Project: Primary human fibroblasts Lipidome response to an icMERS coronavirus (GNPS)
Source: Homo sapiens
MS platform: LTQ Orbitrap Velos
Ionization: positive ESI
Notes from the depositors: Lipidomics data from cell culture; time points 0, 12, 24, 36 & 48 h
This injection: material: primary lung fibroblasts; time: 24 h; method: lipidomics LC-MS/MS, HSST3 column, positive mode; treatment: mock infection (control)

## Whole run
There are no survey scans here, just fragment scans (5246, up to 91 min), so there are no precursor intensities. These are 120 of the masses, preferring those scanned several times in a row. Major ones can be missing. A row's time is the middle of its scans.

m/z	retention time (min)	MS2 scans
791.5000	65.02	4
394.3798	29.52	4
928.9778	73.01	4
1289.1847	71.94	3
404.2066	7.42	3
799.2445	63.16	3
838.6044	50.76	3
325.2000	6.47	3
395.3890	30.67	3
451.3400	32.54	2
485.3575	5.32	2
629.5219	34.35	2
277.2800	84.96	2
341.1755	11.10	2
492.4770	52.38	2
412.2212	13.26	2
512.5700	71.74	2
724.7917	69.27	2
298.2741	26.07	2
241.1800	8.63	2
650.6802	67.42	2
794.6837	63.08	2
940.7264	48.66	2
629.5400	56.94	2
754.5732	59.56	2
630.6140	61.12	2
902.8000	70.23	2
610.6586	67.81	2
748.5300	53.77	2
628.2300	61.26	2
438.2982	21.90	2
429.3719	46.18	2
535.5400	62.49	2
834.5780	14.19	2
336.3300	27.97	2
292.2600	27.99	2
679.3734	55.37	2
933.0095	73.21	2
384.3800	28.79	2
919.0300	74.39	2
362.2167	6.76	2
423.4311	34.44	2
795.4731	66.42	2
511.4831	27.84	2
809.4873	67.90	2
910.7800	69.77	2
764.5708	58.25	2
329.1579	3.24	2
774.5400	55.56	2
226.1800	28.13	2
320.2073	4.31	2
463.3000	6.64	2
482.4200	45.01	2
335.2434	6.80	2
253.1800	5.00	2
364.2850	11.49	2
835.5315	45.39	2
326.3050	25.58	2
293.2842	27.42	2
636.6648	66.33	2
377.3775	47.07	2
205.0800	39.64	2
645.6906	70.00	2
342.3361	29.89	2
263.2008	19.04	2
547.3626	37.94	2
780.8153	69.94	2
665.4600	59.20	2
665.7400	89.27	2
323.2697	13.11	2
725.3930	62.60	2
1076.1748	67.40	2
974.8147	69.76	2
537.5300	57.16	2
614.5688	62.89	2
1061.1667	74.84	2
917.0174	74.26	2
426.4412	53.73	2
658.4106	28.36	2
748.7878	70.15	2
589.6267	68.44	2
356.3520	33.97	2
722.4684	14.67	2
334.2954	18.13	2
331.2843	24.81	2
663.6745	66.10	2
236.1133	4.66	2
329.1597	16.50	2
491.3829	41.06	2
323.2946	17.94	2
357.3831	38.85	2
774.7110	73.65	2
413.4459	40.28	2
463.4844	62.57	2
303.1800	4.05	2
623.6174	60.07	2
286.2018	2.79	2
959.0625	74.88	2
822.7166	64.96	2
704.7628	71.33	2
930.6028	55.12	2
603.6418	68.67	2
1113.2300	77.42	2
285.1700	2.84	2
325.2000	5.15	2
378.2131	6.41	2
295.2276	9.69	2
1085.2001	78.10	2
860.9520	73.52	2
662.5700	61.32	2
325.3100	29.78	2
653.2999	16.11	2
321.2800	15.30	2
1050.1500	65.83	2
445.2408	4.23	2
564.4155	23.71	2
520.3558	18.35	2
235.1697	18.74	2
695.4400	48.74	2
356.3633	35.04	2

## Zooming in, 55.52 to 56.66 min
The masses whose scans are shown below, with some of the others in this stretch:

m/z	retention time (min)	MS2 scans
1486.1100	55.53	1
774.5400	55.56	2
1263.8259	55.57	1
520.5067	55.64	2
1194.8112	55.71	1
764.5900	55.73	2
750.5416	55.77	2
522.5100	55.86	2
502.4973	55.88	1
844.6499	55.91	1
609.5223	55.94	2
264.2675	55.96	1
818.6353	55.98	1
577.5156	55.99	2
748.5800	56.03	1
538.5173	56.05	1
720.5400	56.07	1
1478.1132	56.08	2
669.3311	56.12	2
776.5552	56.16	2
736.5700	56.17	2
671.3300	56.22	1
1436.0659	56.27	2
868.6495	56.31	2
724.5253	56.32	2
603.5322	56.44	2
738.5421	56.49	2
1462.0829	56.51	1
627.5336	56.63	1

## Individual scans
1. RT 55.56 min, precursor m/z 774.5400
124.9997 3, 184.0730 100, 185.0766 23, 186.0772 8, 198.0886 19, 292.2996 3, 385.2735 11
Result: Ion formula C45H77NO7P+; adduct and structure open.
Peak formulas, by exact mass:
  184.0730 C5H15NO4P+
  198.0886 C6H17NO4P+

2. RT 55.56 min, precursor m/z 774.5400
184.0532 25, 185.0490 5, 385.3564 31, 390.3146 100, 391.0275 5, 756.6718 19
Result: Ion formula C45H77NO7P+; adduct and structure open. Likely class: Glycerophospholipids. A better scan would help confirm this.

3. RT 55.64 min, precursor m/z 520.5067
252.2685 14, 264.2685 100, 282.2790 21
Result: Lipid: Cer 18:1;O2/16:0 (C34H67NO3, [M+H-H2O]+).
Peak formulas, by exact mass:
  252.2685 C17H34N+
  264.2685 C18H34N+
  282.2790 C18H36NO+

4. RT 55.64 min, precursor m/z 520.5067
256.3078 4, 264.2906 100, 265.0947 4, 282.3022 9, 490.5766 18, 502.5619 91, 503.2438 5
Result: Ion formula C34H66NO2+; adduct and structure open. A better scan would help confirm this. Some main peaks are unassigned, so the spectrum may be mixed.

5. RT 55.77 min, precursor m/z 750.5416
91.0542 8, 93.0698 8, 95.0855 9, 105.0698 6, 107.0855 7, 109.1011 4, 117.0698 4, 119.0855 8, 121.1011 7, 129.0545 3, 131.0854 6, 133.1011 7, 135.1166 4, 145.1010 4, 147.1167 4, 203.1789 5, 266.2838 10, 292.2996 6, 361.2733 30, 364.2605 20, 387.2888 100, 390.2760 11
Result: Ion formula C43H77NO7P+; adduct and structure open. Likely class: Glycerophospholipids.
Peak formulas, by exact mass:
  91.0542 C7H7+
  93.0698 C7H9+
  95.0855 C7H11+
  105.0698 C8H9+
  107.0855 C8H11+
  109.1011 C8H13+
  117.0698 C9H9+
  119.0855 C9H11+
  121.1011 C9H13+
  131.0854 C10H11+
  133.1011 C10H13+
  135.1166 C10H15+
  145.1010 C11H13+
  147.1167 C11H15+
  203.1789 C15H23+
  266.2838 C18H36N+
  292.2996 C20H38N+
  361.2733 C23H37O3+
  387.2888 C25H39O3+

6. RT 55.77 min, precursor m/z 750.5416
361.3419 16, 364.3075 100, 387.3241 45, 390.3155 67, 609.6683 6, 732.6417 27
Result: Ion formula C43H77NO7P+; adduct and structure open. A better scan would help confirm this.

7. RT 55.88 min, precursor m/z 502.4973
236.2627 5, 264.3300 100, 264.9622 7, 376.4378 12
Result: Tentative composition C34H64NO+. A better scan would help confirm this. Some main peaks are unassigned, so the spectrum may be mixed.

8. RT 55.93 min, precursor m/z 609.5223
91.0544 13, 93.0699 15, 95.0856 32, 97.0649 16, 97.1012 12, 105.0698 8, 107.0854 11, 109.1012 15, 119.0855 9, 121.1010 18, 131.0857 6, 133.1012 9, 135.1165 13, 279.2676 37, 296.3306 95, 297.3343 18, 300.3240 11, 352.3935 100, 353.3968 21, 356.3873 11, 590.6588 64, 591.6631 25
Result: Small ions: 133.1012 C10H13+, 131.0857 C10H11+, 121.1010 C9H13+, 119.0855 C9H11+, 109.1012 C8H13+, 107.0854 C8H11+, 105.0698 C8H9+, 97.1012 C7H13+, 95.0856 C7H11+, 93.0699 C7H9+, 91.0544 C7H7+. No confident formula. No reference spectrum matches.

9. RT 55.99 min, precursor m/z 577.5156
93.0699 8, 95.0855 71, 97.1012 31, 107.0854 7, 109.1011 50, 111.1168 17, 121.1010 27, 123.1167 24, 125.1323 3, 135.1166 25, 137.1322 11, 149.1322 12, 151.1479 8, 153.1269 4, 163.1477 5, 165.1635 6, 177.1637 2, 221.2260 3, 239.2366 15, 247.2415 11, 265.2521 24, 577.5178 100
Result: Ion formula C37H69O4+; adduct and structure open.
Peak formulas, by exact mass:
  93.0699 C7H9+
  95.0855 C7H11+
  97.1012 C7H13+
  107.0854 C8H11+
  109.1011 C8H13+
  111.1168 C8H15+
  121.1010 C9H13+
  123.1167 C9H15+
  125.1323 C9H17+
  135.1166 C10H15+
  137.1322 C10H17+
  149.1322 C11H17+
  151.1479 C11H19+
  153.1269 C10H17O+
  163.1477 C12H19+
  165.1635 C12H21+
  221.2260 C16H29+
  239.2366 C16H31O+
  247.2415 C18H31+
  265.2521 C18H33O+
  577.5178 C37H69O4+ (precursor)

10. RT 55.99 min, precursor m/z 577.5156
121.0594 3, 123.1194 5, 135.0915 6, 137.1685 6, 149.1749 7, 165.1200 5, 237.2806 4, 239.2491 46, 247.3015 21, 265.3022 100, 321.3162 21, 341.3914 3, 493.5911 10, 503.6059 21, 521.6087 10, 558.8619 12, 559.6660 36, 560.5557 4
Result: Ion formula C37H69O4+; adduct and structure open. A better scan would help confirm this.

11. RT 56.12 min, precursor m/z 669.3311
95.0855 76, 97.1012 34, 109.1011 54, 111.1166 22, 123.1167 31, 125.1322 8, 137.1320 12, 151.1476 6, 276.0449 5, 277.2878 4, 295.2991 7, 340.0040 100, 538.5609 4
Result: Small ions: 125.1322 C9H17+, 123.1167 C9H15+, 111.1166 C8H15+, 109.1011 C8H13+, 97.1012 C7H13+, 95.0855 C7H11+. No confident formula. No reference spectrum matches.

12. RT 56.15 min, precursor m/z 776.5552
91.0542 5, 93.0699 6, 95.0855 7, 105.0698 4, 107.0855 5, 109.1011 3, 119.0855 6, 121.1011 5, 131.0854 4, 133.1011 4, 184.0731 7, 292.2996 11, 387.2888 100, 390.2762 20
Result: Ion formula C45H79NO7P+; adduct and structure open.
Peak formulas, by exact mass:
  91.0542 C7H7+
  93.0699 C7H9+
  95.0855 C7H11+
  107.0855 C8H11+
  119.0855 C9H11+
  121.1011 C9H13+
  131.0854 C10H11+
  133.1011 C10H13+
  184.0731 C5H15NO4P+
  292.2996 C20H38N+
  387.2888 C25H39O3+

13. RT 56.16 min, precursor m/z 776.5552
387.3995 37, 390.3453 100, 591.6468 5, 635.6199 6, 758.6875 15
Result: Ion formula C45H79NO7P+; adduct and structure open. A better scan would help confirm this.

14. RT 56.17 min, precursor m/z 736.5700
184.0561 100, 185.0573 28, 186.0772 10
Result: C43H78NO8+; most likely C43H77NO8 as [M+H]+. No structure assigned. A better scan would help confirm this.
Peak formulas, by exact mass:
  186.0772 C8H12NO4+

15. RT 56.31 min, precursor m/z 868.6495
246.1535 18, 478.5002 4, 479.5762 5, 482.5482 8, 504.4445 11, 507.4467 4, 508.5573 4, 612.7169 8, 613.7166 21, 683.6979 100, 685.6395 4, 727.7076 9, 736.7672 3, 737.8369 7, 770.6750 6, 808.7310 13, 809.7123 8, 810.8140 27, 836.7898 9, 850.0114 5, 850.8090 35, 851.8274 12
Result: Tentative composition C54H87NNaO6+. Another ion of the same compound would help confirm this. Some main peaks are unassigned, so the spectrum may be mixed.

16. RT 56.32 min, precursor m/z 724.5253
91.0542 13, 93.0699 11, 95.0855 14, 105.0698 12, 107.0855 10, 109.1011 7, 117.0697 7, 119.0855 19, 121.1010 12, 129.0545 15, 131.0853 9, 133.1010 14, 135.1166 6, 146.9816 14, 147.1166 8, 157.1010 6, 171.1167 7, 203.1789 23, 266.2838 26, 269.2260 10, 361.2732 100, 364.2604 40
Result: Ion formula C41H75NO7P+; adduct and structure open. Likely class: Glycerophospholipids.
Peak formulas, by exact mass:
  91.0542 C7H7+
  93.0699 C7H9+
  95.0855 C7H11+
  105.0698 C8H9+
  107.0855 C8H11+
  109.1011 C8H13+
  117.0697 C9H9+
  119.0855 C9H11+
  121.1010 C9H13+
  129.0545 C6H9O3+
  131.0853 C10H11+
  133.1010 C10H13+
  135.1166 C10H15+
  147.1166 C11H15+
  157.1010 C12H13+
  171.1167 C13H15+
  203.1789 C15H23+
  266.2838 C18H36N+
  269.2260 C20H29+
  361.2732 C23H37O3+

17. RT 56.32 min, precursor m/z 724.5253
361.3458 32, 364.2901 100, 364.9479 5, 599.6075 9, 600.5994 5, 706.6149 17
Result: Tentative composition C41H75NO7P+.
Peak formulas, by exact mass:
  361.3458 C25H45O+

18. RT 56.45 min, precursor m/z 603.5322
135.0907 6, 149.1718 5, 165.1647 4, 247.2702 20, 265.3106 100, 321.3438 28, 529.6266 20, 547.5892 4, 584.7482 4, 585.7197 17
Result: Ion formula C39H71O4+; adduct and structure open. A better scan would help confirm this.

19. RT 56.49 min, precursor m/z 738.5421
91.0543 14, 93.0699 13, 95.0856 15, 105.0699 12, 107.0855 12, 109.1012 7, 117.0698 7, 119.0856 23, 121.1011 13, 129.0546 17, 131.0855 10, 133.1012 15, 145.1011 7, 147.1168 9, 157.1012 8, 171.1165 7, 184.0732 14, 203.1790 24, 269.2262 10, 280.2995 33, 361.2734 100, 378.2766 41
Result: Ion formula C42H77NO7P+; adduct and structure open.
Peak formulas, by exact mass:
  91.0543 C7H7+
  93.0699 C7H9+
  95.0856 C7H11+
  105.0699 C8H9+
  107.0855 C8H11+
  109.1012 C8H13+
  117.0698 C9H9+
  119.0856 C9H11+
  121.1011 C9H13+
  129.0546 C6H9O3+
  131.0855 C10H11+
  133.1012 C10H13+
  145.1011 C11H13+
  147.1168 C11H15+
  157.1012 C12H13+
  171.1165 C13H15+
  184.0732 C5H15NO4P+
  203.1790 C15H23+
  269.2262 C20H29+
  280.2995 C19H38N+
  361.2734 C23H37O3+

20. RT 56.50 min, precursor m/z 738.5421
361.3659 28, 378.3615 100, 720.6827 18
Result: Ion formula C42H77NO7P+; adduct and structure open. A better scan would help confirm this. Some main peaks are unassigned, so the spectrum may be mixed.

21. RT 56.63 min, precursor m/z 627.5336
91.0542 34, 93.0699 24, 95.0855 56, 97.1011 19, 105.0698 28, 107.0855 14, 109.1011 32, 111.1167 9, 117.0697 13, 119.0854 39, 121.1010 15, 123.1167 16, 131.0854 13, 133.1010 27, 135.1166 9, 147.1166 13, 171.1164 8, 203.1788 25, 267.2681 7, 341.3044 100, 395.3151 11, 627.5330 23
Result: C41H71O4+; most likely C41H72O5 as [M+H-H2O]+. No structure assigned.
Peak formulas, by exact mass:
  91.0542 C7H7+
  93.0699 C7H9+
  95.0855 C7H11+
  97.1011 C7H13+
  105.0698 C8H9+
  107.0855 C8H11+
  109.1011 C8H13+
  111.1167 C8H15+
  117.0697 C9H9+
  119.0854 C9H11+
  121.1010 C9H13+
  123.1167 C9H15+
  131.0854 C10H11+
  133.1010 C10H13+
  135.1166 C10H15+
  147.1166 C11H15+
  171.1164 C13H15+
  203.1788 C15H23+
  267.2681 C18H35O+
  341.3044 C21H41O3+
  395.3151 C24H43O4+
  627.5330 C41H71O4+ (precursor)

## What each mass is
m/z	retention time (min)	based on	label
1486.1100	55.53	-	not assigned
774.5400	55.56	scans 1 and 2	C45H77NO7P+
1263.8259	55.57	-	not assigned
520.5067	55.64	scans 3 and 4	Cer 18:1;O2/16:0, C34H67NO3 [M+H-H2O]+
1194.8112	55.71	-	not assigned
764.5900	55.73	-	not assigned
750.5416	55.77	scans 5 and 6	C43H77NO7P+
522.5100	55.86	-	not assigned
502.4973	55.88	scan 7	tentatively C34H64NO+ (the spectrum may be mixed)
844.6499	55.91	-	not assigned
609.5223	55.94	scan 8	not assigned
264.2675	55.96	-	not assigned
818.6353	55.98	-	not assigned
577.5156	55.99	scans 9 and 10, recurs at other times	C37H69O4+ (perhaps background, or a peak's tail)
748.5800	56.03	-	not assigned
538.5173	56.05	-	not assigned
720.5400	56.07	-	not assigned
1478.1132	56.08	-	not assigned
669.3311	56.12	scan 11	not assigned
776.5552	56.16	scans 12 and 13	C45H79NO7P+
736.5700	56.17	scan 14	probably C43H77NO8 [M+H]+
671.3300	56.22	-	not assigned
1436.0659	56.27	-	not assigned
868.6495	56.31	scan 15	tentatively C54H87NNaO6+ (the spectrum may be mixed)
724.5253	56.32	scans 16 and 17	C41H75NO7P+
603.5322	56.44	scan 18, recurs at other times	probably C39H71O4+ (perhaps background, or a peak's tail)
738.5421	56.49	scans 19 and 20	C42H77NO7P+
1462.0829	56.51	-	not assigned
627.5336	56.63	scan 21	probably C41H72O5 [M+H-H2O]+